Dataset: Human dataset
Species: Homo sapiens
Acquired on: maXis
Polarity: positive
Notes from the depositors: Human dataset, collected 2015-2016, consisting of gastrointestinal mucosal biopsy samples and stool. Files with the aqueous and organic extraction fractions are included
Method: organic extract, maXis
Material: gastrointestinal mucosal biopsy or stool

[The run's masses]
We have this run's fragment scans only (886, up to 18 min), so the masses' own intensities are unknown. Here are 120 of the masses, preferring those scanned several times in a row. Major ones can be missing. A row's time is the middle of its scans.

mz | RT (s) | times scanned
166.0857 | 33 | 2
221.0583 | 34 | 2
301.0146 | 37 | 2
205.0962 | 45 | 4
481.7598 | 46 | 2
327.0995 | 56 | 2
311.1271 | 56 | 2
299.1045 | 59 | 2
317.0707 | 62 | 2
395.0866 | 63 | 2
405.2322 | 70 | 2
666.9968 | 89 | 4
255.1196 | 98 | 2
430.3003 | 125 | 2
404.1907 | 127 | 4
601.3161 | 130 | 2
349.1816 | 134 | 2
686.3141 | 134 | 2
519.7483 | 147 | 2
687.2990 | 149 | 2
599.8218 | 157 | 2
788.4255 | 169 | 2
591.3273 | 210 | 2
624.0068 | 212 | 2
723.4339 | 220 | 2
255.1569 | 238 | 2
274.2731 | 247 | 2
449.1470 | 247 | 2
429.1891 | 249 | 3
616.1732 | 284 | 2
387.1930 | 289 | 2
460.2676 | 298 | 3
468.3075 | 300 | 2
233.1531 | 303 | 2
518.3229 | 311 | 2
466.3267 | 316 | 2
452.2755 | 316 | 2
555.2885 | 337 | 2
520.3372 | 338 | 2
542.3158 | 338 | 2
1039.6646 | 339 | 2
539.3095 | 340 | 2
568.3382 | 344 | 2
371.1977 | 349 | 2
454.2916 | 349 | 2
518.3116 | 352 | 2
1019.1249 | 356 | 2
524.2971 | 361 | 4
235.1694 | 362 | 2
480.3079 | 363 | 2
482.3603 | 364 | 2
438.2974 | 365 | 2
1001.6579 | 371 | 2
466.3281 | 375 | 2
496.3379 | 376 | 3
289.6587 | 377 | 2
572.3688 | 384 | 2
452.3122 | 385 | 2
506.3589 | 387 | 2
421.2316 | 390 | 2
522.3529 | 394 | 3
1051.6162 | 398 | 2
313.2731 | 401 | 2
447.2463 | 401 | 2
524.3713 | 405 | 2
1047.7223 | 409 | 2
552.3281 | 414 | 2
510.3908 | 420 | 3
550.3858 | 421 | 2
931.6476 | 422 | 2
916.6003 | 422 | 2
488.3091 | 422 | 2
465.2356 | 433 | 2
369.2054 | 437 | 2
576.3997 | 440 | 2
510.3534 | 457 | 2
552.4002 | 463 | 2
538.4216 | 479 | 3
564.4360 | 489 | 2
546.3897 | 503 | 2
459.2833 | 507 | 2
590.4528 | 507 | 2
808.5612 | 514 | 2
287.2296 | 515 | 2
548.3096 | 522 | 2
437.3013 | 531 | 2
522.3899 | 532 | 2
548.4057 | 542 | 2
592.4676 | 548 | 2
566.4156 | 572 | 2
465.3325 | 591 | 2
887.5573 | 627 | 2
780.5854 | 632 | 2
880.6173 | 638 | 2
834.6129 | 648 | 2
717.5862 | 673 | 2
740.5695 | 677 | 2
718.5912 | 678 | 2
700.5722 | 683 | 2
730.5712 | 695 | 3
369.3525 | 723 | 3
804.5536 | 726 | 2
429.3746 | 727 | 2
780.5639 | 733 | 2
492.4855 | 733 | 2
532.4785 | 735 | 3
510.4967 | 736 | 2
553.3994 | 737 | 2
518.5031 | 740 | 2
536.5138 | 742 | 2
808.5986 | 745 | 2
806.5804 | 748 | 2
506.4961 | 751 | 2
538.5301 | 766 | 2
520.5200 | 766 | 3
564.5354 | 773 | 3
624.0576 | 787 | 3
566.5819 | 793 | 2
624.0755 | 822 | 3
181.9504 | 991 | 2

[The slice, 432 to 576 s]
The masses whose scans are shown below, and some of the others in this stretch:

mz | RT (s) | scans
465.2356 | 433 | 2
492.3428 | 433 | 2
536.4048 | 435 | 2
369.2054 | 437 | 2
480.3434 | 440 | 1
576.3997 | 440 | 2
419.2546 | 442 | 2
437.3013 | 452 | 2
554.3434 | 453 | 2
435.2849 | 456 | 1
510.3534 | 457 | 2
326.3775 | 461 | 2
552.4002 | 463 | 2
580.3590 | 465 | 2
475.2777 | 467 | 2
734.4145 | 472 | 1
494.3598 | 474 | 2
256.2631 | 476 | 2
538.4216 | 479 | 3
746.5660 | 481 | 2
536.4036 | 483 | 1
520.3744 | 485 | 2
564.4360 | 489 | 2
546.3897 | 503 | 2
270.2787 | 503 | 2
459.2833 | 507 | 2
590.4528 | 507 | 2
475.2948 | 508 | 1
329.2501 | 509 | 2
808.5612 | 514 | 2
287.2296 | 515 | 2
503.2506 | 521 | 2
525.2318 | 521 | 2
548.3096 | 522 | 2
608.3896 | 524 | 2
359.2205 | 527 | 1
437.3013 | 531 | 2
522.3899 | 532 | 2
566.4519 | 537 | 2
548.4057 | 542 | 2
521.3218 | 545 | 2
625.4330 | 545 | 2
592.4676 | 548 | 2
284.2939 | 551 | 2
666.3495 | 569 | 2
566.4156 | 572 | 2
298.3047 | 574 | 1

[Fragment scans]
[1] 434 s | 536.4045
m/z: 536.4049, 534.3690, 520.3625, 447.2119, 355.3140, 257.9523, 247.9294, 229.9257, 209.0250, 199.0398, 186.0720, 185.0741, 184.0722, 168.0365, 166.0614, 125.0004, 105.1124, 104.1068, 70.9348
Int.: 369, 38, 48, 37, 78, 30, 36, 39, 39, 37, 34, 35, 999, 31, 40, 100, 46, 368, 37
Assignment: A weak lead: LPC O-20:1, C28H58NO6P, [M+H]+. This scan alone may not settle the call. (p = 0.52).
Annotated peaks:
536.4049 precursor
184.0722 C5H15NO4P+
166.0614 C5H13NO3P+
104.1068 C5H14NO+

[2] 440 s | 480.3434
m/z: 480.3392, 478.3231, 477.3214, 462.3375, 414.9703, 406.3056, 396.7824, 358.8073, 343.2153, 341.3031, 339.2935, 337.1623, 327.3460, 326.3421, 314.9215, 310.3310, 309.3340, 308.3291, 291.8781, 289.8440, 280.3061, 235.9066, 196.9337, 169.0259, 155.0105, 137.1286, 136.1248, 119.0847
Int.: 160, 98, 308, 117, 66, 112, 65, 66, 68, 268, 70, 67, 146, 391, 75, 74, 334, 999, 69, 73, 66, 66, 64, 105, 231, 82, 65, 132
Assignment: The ion is C24H51NO6P+. (p = 0.95).
Annotated peaks:
480.3392 precursor
406.3056 C21H45NO4P+
341.3031 C21H41O3+
326.3421 C21H44NO+
308.3291 C21H42N+
169.0259 C4H10O5P+
155.0105 C3H8O5P+
119.0847 C9H11+

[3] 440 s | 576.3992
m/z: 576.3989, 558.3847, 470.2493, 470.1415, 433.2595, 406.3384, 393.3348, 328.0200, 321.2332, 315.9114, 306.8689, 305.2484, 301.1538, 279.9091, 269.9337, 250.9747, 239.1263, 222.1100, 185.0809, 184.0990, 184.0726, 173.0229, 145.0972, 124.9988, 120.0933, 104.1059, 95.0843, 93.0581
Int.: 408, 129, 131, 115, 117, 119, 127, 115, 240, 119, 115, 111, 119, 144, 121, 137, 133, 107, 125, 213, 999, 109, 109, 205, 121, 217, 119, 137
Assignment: Level 3: LPC 22:2 | C30H58NO7P | [M+H]+.
Annotated peaks:
576.3989 precursor
393.3348 C25H45O3+
301.1538 C15H26O4P+
239.1263 C13H19O4+
185.0809 C9H13O4+
184.0726 C5H15NO4P+
124.9988 C2H6O4P+
104.1059 C5H14NO+
95.0843 C7H11+

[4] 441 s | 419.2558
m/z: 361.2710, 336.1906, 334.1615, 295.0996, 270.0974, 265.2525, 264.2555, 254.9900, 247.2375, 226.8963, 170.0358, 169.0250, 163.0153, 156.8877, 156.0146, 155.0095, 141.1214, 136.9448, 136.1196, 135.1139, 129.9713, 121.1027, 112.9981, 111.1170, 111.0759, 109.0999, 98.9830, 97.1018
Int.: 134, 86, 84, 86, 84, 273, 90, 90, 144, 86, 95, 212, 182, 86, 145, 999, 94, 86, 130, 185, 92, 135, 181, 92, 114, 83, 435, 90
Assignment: Ion formula probably C21H40O6P+. (p = 0.58).
Annotated peaks:
265.2525 C18H33O+
169.0250 C4H10O5P+
163.0153 C5H8O4P+
155.0095 C3H8O5P+
111.1170 C8H15+
109.0999 C8H13+
98.9830 H4O4P+
97.1018 C7H13+

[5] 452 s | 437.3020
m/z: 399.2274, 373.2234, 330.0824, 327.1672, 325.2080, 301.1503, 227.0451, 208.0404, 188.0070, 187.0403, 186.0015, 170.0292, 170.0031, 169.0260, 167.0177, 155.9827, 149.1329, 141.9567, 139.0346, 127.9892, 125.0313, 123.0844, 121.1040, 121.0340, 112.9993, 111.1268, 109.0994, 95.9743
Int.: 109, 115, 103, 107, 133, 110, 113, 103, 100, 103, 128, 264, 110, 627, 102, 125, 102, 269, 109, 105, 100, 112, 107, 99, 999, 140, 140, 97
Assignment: Ion formula probably C22H46O6P+.

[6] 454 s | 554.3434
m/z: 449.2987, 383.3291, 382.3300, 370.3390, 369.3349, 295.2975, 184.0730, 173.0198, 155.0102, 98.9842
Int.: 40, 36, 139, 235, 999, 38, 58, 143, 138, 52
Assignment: Likely the lipid LPS 20:0 (C26H52NO9P, [M+H]+). (p = 0.76).
Annotated peaks:
449.2987 C23H46O6P+
382.3300 C23H44NO3+
369.3349 C23H45O3+
184.0730 C5H15NO4P+
173.0198 C3H10O6P+
155.0102 C3H8O5P+
98.9842 H4O4P+

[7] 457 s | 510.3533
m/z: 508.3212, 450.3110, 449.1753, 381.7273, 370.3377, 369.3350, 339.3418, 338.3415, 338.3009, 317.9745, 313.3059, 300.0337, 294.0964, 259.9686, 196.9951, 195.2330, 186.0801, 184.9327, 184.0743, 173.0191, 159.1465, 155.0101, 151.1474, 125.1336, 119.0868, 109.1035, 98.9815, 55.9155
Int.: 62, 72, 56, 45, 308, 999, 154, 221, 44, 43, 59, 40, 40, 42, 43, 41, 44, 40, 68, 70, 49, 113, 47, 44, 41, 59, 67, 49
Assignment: The ion is C25H53NO7P+. (p = 0.99). Class: Glycerophospholipids.
Annotated peaks:
369.3350 C23H45O3+
338.3415 C22H44NO+
155.0101 C3H8O5P+
151.1474 C11H19+

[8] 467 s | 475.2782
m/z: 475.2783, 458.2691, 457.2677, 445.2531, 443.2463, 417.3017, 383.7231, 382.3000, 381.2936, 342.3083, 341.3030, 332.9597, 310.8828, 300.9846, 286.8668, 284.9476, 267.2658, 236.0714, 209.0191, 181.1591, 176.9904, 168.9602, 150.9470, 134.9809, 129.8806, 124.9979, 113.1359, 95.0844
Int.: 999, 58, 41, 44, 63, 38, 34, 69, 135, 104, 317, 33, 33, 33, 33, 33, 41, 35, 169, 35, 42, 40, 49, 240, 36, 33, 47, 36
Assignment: Tentatively CCCCCCCCCCCCCCCCCC(=O)OCC(O)COP(=O)(O)OC or a related isomer (C22H45O7P, [M+Na]+).

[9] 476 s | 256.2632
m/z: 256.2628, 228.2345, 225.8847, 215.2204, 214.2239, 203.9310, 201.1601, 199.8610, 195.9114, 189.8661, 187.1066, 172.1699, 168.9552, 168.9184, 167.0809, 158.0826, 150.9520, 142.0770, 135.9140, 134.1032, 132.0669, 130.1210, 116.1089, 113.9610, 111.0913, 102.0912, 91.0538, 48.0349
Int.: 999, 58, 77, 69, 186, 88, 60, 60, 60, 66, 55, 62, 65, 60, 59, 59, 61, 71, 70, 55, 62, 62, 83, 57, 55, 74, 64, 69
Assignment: Ion formula probably C16H34NO+. This scan alone may not settle the call.

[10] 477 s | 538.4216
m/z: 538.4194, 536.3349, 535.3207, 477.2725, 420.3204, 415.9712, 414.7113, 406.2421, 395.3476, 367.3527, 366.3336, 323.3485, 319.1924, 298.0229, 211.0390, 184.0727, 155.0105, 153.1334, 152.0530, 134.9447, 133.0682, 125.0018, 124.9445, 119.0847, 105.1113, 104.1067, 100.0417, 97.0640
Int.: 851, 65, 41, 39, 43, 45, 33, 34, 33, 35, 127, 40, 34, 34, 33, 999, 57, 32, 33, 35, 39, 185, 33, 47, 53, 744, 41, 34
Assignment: A weak lead: LPC O-20:0, C28H60NO6P, [M+H]+. (p = 0.63).
Annotated peaks:
538.4194 precursor
420.3204 C22H47NO4P+
184.0727 C5H15NO4P+
155.0105 C3H8O5P+
119.0847 C9H11+
104.1067 C5H14NO+

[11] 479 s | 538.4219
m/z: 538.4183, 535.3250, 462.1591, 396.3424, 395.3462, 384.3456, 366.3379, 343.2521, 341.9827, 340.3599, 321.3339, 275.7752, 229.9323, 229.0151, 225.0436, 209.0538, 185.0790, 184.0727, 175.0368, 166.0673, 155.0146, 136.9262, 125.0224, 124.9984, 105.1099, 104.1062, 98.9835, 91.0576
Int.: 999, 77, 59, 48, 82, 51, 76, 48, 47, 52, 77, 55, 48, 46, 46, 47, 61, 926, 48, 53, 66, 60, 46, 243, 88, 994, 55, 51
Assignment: A weak lead: LPC O-20:0, C28H60NO6P, [M+H]+. This scan alone may not settle the call. (p = 0.60).
Annotated peaks:
538.4183 precursor
384.3456 C23H46NO3+
184.0727 C5H15NO4P+
175.0368 C3H12O6P+
125.0224 C6H5O3+
124.9984 C2H6O4P+
104.1062 C5H14NO+
98.9835 H4O4P+

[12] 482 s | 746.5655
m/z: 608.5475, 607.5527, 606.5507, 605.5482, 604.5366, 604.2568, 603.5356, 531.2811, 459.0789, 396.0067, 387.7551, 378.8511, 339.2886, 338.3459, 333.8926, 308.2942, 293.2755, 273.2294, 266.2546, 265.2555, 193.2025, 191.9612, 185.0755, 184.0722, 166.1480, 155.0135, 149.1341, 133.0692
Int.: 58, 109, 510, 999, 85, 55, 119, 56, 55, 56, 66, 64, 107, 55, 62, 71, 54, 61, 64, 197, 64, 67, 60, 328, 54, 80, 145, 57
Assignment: The ion is C41H81NO8P+. (p = 1.00). Class: Glycerophospholipids.
Annotated peaks:
605.5482 C39H73O4+
603.5356 C39H71O4+
339.2886 C21H39O3+
308.2942 C20H38NO+
184.0722 C5H15NO4P+

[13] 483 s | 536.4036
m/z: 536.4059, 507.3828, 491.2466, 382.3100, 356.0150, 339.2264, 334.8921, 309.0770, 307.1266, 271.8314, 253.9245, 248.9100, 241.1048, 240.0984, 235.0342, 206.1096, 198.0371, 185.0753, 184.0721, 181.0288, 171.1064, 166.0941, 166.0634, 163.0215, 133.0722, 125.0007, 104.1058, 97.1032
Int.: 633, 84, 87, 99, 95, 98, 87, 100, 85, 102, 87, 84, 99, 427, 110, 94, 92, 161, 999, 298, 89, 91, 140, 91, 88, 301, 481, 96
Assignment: A weak lead: LPC O-20:1, C28H58NO6P, [M+H]+. (p = 0.63).
Annotated peaks:
536.4059 precursor
339.2264 C16H36O5P+
240.0984 C8H19NO5P+
184.0721 C5H15NO4P+
104.1058 C5H14NO+

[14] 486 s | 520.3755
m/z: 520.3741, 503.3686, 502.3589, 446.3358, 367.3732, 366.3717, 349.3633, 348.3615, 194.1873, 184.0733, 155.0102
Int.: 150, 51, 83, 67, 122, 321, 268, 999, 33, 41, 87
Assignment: Likely the lipid LPE O-22:2 (C27H54NO6P, [M+H]+). (p = 0.86).
Annotated peaks:
520.3741 precursor
446.3358 C24H49NO4P+
366.3717 C24H48NO+
348.3615 C24H46N+
184.0733 C5H15NO4P+
155.0102 C3H8O5P+

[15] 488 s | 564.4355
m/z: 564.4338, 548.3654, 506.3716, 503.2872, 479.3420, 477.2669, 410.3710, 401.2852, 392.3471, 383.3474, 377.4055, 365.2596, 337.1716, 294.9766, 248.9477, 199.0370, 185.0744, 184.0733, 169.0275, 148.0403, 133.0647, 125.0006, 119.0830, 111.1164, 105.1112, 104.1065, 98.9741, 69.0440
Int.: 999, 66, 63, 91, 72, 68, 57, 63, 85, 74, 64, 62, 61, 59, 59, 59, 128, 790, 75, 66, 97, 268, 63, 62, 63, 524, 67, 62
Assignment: Likely the lipid LPC O-22:1 (C30H62NO6P, [M+H]+). (p = 0.76).
Annotated peaks:
564.4338 precursor
184.0733 C5H15NO4P+
133.0647 C9H9O+
111.1164 C8H15+
104.1065 C5H14NO+

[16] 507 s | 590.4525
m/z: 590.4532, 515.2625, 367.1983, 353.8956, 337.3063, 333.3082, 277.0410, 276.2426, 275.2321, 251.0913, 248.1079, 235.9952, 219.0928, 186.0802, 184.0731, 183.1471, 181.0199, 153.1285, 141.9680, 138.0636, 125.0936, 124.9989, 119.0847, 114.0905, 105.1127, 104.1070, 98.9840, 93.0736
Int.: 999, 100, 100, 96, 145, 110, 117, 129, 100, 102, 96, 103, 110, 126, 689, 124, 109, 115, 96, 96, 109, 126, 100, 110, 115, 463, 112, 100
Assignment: Ion formula probably C32H65NO6P+.

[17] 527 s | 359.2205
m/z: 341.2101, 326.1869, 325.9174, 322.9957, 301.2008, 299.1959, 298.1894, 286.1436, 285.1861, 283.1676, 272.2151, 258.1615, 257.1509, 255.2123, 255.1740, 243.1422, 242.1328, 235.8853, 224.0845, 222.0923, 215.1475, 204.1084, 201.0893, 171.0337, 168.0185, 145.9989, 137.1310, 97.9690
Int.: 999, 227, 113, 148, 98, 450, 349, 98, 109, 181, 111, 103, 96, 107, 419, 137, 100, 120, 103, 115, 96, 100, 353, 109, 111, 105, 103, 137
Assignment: The ion is C22H31O4+. (p = 1.00).
Chance of each structure for C22H30O4 [M+H]+:
0.11 Canrenoic acid, CC12CCC(=O)C=C1C=CC1C2CCC2(C)C1CCC2(O)CCC(=O)O
0.06 Cannabidiolic acid, C=C(C)C1CCC(C)=CC1c1c(O)cc(CCCCC)c(C(=O)O)c1O
0.04 CCCCCc1cc2c(c(O)c1C(=O)O)C1CC(C)=CCC1C(C)(C)O2
0.79 none of these
Annotated peaks:
341.2101 C22H29O3+
326.1869 C21H26O3+•
283.1676 C19H23O2+
258.1615 C17H22O2+•
255.1740 C18H23O+
201.0893 C13H13O2+
137.1310 C10H17+

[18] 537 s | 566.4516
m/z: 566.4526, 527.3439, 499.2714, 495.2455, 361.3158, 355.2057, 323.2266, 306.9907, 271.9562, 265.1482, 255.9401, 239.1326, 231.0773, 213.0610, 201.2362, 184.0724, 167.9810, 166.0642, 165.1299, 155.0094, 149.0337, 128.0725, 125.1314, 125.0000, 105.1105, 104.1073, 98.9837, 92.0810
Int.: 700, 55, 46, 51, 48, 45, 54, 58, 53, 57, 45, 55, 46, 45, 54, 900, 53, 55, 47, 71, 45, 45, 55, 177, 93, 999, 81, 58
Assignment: Likely the lipid LPC O-22:0 (C30H64NO6P, [M+H]+). (p = 0.76).
Annotated peaks:
566.4526 precursor
231.0773 C10H16O4P+
184.0724 C5H15NO4P+
155.0094 C3H8O5P+
125.1314 C9H17+
125.0000 C2H6O4P+
104.1073 C5H14NO+
98.9837 H4O4P+

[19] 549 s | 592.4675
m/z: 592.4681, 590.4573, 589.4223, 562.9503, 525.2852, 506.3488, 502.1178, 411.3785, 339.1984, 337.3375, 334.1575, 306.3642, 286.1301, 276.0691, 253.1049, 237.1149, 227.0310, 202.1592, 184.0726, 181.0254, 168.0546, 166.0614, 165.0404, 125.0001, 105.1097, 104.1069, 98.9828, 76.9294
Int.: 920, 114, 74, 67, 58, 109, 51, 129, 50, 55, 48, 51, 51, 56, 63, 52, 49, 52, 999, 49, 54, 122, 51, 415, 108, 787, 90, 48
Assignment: Likely the lipid LPC O-24:1 (C32H66NO6P, [M+H]+). (p = 0.76).
Annotated peaks:
592.4681 precursor
202.1592 C14H20N+
184.0726 C5H15NO4P+
181.0254 C5H10O5P+
166.0614 C5H13NO3P+
125.0001 C2H6O4P+
104.1069 C5H14NO+
98.9828 H4O4P+

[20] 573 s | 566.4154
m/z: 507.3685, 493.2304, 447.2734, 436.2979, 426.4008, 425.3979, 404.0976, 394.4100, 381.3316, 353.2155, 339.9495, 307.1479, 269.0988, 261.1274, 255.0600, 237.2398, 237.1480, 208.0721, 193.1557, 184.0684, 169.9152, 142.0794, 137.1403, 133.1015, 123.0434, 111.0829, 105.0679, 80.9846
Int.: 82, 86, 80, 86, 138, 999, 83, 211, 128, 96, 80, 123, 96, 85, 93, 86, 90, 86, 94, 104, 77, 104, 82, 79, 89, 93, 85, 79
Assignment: Ion formula probably C29H61NO7P+. (p = 0.77). Class: Glycerophospholipids.
Annotated peaks:
425.3979 C27H53O3+
237.1480 C14H21O3+
208.0721 C7H15NO4P+
133.1015 C10H13+
123.0434 C7H7O2+

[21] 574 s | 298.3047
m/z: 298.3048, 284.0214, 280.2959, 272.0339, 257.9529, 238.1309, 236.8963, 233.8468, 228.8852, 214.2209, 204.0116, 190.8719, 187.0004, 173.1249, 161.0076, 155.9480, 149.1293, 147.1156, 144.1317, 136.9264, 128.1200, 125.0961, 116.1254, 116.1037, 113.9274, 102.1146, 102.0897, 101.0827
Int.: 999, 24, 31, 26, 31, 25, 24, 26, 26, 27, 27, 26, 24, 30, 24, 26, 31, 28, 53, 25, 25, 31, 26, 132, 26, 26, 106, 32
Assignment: Formula: undetermined. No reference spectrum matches.

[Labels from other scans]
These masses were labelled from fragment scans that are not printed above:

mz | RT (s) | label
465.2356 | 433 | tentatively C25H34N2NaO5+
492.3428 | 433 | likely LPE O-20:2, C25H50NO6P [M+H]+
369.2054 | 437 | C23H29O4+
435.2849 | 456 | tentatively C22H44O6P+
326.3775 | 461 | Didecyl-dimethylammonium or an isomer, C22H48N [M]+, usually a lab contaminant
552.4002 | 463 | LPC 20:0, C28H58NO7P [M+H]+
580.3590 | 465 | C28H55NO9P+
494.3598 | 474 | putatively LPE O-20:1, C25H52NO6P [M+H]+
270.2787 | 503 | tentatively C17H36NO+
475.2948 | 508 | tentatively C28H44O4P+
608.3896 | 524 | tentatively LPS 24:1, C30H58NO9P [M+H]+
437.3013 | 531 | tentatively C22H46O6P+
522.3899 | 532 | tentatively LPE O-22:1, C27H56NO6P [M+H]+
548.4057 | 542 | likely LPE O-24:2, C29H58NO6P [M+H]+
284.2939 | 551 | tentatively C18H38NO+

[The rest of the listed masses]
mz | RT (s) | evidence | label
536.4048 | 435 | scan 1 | tentatively LPC O-20:1, C28H58NO6P [M+H]+
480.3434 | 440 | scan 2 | C24H51NO6P+
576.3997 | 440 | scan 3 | LPC 22:2, C30H58NO7P [M+H]+
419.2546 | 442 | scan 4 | tentatively C21H40O6P+
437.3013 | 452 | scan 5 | tentatively C22H46O6P+
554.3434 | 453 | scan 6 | likely LPS 20:0, C26H52NO9P [M+H]+
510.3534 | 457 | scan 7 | C25H53NO7P+
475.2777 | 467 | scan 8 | tentatively CCCCCCCCCCCCCCCCCC(=O)OCC(O)COP(=O)(O)OC or an isomer, C22H45O7P [M+Na]+
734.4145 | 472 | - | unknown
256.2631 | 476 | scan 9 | tentatively C16H34NO+
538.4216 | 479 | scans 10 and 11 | tentatively LPC O-20:0, C28H60NO6P [M+H]+
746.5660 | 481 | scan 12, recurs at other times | C41H81NO8P+ (perhaps background, or a peak's tail)
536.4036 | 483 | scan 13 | tentatively LPC O-20:1, C28H58NO6P [M+H]+
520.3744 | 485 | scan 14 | likely LPE O-22:2, C27H54NO6P [M+H]+
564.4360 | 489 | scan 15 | likely LPC O-22:1, C30H62NO6P [M+H]+
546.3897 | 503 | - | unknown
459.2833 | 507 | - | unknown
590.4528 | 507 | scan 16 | tentatively C32H65NO6P+
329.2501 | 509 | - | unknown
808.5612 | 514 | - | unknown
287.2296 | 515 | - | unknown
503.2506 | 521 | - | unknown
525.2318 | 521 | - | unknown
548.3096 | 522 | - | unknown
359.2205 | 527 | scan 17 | C22H31O4+
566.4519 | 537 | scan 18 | likely LPC O-22:0, C30H64NO6P [M+H]+
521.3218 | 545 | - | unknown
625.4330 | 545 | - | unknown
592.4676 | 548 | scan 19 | likely LPC O-24:1, C32H66NO6P [M+H]+
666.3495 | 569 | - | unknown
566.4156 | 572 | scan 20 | tentatively C29H61NO7P+
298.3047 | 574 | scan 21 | unknown